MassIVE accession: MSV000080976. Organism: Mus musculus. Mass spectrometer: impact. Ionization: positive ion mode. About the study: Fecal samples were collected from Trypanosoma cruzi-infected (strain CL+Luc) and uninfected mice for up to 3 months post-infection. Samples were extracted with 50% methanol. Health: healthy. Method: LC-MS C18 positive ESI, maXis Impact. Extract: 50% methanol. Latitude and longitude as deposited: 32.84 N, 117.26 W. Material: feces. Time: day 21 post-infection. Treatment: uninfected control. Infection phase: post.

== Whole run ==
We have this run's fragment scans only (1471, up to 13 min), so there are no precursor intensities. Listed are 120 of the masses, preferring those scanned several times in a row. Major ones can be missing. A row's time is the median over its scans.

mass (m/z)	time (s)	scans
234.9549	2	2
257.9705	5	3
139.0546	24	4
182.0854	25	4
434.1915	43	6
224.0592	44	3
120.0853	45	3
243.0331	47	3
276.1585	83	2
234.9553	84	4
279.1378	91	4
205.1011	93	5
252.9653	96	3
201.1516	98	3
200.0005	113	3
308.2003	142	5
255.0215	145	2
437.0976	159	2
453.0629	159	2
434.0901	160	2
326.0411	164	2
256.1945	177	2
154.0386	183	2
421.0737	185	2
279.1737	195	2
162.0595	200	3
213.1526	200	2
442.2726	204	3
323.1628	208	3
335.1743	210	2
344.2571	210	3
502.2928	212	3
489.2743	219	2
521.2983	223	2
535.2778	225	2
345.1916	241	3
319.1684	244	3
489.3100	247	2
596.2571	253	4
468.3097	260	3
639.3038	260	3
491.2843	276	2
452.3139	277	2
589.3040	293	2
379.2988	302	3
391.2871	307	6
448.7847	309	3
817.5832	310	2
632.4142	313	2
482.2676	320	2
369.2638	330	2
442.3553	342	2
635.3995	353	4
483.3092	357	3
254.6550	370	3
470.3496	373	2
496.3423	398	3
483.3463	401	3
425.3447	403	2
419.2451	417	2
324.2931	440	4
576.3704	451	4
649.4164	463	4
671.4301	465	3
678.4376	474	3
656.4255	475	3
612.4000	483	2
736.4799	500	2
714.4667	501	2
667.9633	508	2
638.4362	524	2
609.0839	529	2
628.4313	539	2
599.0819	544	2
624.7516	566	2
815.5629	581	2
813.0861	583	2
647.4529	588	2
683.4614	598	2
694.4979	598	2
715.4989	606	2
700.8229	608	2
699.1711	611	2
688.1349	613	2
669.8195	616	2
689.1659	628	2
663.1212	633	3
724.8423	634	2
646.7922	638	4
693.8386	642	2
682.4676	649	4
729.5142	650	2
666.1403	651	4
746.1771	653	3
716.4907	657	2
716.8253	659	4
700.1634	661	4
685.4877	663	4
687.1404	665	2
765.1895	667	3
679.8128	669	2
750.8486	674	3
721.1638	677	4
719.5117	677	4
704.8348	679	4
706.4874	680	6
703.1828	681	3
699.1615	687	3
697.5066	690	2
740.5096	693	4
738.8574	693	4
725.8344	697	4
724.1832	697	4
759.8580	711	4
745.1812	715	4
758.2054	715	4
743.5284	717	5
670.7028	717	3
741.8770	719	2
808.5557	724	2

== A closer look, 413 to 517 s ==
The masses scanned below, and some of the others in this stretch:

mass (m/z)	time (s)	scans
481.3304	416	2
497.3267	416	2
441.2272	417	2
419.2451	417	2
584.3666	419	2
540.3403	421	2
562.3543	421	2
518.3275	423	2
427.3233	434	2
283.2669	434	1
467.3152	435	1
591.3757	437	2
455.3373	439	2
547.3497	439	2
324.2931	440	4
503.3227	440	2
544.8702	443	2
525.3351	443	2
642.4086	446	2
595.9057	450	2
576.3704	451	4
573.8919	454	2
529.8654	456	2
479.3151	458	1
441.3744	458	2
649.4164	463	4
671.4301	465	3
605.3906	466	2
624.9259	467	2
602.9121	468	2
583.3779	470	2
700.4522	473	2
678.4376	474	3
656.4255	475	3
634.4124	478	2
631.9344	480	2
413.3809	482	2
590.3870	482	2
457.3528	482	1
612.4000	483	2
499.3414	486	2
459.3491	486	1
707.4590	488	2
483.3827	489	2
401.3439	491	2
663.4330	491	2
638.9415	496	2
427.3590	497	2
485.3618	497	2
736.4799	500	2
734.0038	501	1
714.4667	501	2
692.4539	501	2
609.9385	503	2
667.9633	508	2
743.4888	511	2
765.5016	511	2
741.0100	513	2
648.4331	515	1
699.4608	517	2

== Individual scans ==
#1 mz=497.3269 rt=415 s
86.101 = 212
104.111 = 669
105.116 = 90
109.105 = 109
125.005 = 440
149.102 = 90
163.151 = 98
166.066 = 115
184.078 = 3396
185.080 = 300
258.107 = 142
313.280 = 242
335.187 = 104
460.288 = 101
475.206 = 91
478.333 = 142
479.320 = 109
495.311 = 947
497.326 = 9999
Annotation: Ion formula probably C29H46NaO5+. A better scan would help confirm this.

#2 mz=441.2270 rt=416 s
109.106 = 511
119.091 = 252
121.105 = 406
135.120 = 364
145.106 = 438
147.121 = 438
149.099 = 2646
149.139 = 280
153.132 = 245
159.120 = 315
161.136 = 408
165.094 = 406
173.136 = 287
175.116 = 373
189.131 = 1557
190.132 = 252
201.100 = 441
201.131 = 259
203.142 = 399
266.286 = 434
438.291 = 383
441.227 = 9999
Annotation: The ion is C24H34NaO6+. A better scan would help confirm this.

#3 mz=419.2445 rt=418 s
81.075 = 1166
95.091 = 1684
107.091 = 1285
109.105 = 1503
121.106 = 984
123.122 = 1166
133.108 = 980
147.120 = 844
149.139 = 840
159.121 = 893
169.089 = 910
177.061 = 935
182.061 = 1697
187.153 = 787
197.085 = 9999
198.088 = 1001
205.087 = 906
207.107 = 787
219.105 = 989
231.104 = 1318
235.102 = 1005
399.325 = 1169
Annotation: Ion formula probably C24H35O6+. A better scan would help confirm this. Some main peaks are unassigned, so the spectrum may be mixed.

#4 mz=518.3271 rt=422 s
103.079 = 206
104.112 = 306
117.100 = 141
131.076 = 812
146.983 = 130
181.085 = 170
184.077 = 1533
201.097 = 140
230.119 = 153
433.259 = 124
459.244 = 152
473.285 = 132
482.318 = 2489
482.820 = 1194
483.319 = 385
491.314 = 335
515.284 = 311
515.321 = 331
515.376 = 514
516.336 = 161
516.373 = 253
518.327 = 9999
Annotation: Ion formula probably C26H49NO7P+. A better scan would help confirm this.

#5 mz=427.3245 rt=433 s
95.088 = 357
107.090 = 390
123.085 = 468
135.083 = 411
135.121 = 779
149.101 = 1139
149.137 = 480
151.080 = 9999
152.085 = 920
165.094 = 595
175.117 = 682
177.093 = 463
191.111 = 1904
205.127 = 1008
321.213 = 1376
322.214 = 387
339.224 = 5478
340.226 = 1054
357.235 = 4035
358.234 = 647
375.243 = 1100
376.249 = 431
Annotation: Ion formula probably C28H43O3+. Some main peaks are unassigned, so the spectrum may be mixed.

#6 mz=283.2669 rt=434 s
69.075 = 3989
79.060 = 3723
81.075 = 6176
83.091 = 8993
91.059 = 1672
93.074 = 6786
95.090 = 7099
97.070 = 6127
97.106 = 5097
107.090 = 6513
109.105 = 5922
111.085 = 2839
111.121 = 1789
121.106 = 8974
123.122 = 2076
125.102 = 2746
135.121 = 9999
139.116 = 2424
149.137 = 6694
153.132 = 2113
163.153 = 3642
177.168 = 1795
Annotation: Ion formula probably C18H35O2+. A better scan would help confirm this. Some main peaks are unassigned, so the spectrum may be mixed.

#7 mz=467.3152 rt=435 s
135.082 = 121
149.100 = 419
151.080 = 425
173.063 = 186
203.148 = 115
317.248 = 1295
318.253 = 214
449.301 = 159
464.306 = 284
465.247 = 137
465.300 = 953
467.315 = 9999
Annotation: Ion formula probably C28H44NaO4+. A better scan would help confirm this.

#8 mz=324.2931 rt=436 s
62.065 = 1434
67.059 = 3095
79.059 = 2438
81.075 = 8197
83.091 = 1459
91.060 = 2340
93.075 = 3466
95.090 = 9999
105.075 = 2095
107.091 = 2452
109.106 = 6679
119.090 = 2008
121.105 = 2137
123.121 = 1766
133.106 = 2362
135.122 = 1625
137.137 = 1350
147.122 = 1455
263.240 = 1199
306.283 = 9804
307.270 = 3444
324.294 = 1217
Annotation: The ion is C20H38NO2+. A better scan would help confirm this. Some main peaks are unassigned, so the spectrum may be mixed.

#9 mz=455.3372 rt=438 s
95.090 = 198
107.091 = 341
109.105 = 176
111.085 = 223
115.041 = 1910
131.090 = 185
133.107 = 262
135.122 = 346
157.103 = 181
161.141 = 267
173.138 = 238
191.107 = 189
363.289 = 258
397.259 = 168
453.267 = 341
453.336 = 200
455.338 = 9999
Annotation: Ion formula probably C24H48NaO6+. A better scan would help confirm this.

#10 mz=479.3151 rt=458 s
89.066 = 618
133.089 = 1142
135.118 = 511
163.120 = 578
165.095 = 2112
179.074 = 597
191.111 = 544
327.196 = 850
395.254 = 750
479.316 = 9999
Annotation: Ion formula probably C29H44NaO4+. A better scan would help confirm this.

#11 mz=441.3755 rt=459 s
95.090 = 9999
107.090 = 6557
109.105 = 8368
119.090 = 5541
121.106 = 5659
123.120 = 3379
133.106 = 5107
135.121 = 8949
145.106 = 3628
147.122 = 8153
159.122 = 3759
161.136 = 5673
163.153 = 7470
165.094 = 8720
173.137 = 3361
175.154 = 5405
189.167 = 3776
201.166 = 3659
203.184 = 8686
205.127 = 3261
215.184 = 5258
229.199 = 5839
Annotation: The ion is C30H49O2+. A better scan would help confirm this. Some main peaks are unassigned, so the spectrum may be mixed.

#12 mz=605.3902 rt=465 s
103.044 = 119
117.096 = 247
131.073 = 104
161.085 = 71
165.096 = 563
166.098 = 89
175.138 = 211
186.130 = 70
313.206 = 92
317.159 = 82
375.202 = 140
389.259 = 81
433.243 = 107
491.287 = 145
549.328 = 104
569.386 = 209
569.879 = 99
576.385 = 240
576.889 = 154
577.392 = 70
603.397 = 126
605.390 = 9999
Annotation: Neutral losses: CO to 577.392, C4H8 to 549.328. No confident formula. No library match.

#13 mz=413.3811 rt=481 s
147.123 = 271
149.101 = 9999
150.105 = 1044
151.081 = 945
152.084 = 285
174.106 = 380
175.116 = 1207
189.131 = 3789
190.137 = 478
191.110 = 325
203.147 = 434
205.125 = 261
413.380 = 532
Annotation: Ion formula probably C29H49O+. A better scan would help confirm this. Some main peaks are unassigned, so the spectrum may be mixed.

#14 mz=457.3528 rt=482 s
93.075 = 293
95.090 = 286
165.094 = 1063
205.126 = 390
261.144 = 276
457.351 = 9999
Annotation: Ion formula probably C26H49O6+. A better scan would help confirm this.

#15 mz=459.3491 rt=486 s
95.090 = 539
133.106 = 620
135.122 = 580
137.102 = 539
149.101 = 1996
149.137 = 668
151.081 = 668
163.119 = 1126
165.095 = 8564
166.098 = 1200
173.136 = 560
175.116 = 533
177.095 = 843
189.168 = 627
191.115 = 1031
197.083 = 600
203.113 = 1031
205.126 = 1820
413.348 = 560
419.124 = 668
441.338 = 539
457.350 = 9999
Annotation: The ion is C29H47O4+. A better scan would help confirm this. Some main peaks are unassigned, so the spectrum may be mixed.

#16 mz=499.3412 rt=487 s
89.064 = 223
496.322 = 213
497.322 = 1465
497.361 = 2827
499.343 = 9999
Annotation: Ion formula probably C29H48NaO5+. A better scan would help confirm this.

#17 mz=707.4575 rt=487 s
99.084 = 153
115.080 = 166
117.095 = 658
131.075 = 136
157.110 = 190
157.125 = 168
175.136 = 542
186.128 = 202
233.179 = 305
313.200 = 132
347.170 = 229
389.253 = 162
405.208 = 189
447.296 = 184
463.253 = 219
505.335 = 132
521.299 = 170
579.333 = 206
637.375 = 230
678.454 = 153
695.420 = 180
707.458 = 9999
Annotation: Ion formula probably C34H68NaO13+. A better scan would help confirm this.

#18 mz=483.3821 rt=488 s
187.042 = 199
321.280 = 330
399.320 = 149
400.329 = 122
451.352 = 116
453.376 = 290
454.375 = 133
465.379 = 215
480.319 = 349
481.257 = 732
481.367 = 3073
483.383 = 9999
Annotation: Ion formula probably C30H52NaO3+. A better scan would help confirm this.

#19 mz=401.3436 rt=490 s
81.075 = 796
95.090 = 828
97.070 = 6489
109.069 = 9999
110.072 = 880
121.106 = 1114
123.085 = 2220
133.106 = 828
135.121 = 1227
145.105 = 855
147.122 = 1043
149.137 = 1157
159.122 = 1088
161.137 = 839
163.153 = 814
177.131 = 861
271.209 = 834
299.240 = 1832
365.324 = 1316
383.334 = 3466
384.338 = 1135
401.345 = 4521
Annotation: C27H45O2+; most likely C27H44O2 as [M+H]+. No structure assigned. Some main peaks are unassigned, so the spectrum may be mixed.

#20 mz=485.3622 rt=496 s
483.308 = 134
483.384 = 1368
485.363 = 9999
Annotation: The ion is C29H50NaO4+. Another ion of the same compound would help confirm this.

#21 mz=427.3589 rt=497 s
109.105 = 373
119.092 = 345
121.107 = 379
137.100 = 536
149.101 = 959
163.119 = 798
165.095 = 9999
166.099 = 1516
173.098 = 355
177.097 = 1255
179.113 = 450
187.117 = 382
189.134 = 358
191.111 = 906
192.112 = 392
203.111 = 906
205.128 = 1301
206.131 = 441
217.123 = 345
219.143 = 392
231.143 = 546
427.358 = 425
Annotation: Ion formula probably C29H47O2+. A better scan would help confirm this. Some main peaks are unassigned, so the spectrum may be mixed.

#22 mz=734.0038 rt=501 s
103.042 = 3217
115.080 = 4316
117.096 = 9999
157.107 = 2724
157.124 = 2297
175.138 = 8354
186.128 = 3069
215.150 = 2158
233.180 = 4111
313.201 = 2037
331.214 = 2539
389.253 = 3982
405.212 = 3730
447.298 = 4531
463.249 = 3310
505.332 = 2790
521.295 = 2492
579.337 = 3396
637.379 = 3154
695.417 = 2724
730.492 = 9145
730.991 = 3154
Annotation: No confident formula. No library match.

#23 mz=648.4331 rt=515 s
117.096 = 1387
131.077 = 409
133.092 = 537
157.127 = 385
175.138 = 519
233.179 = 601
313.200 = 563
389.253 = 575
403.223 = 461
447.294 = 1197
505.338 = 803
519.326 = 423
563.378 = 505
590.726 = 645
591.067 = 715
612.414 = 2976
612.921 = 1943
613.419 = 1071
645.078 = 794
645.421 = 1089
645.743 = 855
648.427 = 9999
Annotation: Neutral losses: 2 H2O to 612.414. No confident formula. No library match.

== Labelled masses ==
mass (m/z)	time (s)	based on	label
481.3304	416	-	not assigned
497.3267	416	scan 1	tentatively C29H46NaO5+
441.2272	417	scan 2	probably C24H34NaO6+
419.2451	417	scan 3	tentatively C24H35O6+ (the spectrum may be mixed)
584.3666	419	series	likely an ethoxylated polymer, in a series 44.026 Da apart in neutral mass
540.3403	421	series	likely an ethoxylated polymer, in a series 44.026 Da apart in neutral mass
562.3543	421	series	likely an ethoxylated polymer, in a series 44.026 Da apart in neutral mass
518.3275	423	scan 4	tentatively C26H49NO7P+, in a PEG-type series, so probably a contaminant
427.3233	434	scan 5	tentatively C28H43O3+ (the spectrum may be mixed)
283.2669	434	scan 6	tentatively C18H35O2+ (the spectrum may be mixed)
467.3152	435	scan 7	tentatively C28H44NaO4+
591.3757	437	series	likely an ethoxylated polymer, in a series 44.026 Da apart in neutral mass
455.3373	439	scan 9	tentatively C24H48NaO6+
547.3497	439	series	likely an ethoxylated polymer, in a series 44.026 Da apart in neutral mass
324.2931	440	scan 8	probably C20H38NO2+ (the spectrum may be mixed)
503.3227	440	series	likely an ethoxylated polymer, in a series 44.026 Da apart in neutral mass
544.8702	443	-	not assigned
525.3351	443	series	likely an ethoxylated polymer, in a series 44.026 Da apart in neutral mass
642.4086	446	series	likely an ethoxylated polymer, in a series 44.026 Da apart in neutral mass
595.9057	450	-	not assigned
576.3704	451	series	likely an ethoxylated polymer, in a series 44.026 Da apart in neutral mass
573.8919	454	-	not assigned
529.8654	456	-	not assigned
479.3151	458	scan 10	tentatively C29H44NaO4+
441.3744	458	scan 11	probably C30H49O2+ (the spectrum may be mixed)
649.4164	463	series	likely an ethoxylated polymer, in a series 44.026 Da apart in neutral mass
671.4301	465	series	likely an ethoxylated polymer, in a series 44.026 Da apart in neutral mass
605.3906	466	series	likely an ethoxylated polymer, in a series 44.026 Da apart in neutral mass
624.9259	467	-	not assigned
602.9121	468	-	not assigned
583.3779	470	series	likely an ethoxylated polymer, in a series 44.026 Da apart in neutral mass
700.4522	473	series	likely an ethoxylated polymer, in a series 44.026 Da apart in neutral mass
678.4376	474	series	likely an ethoxylated polymer, in a series 44.026 Da apart in neutral mass
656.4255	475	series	likely an ethoxylated polymer, in a series 44.026 Da apart in neutral mass
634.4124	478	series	likely an ethoxylated polymer, in a series 44.026 Da apart in neutral mass
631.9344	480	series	likely an ethoxylated polymer, in a series 44.026 Da apart in neutral mass
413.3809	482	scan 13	tentatively C29H49O+ (the spectrum may be mixed)
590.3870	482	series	likely an ethoxylated polymer, in a series 44.026 Da apart in neutral mass
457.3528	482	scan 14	tentatively C26H49O6+
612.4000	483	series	likely an ethoxylated polymer, in a series 44.026 Da apart in neutral mass
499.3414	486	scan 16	tentatively C29H48NaO5+
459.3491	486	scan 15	probably C29H47O4+ (the spectrum may be mixed)
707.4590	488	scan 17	tentatively C34H68NaO13+, in a PEG-type series, so probably a contaminant
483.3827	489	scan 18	tentatively C30H52NaO3+
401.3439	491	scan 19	probably C27H44O2 [M+H]+ (the spectrum may be mixed)
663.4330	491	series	likely an ethoxylated polymer, in a series 44.026 Da apart in neutral mass
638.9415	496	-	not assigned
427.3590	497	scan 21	tentatively C29H47O2+ (the spectrum may be mixed)
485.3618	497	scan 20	probably C29H50NaO4+
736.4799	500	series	likely an ethoxylated polymer, in a series 44.026 Da apart in neutral mass
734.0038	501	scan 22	not assigned
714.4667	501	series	likely an ethoxylated polymer, in a series 44.026 Da apart in neutral mass
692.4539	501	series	likely an ethoxylated polymer, in a series 44.026 Da apart in neutral mass
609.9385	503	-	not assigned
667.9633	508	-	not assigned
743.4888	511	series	likely an ethoxylated polymer, in a series 44.026 Da apart in neutral mass
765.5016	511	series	likely an ethoxylated polymer, in a series 44.026 Da apart in neutral mass
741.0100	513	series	likely an ethoxylated polymer, in a series 44.026 Da apart in neutral mass
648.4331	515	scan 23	not assigned
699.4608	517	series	likely an ethoxylated polymer, in a series 44.026 Da apart in neutral mass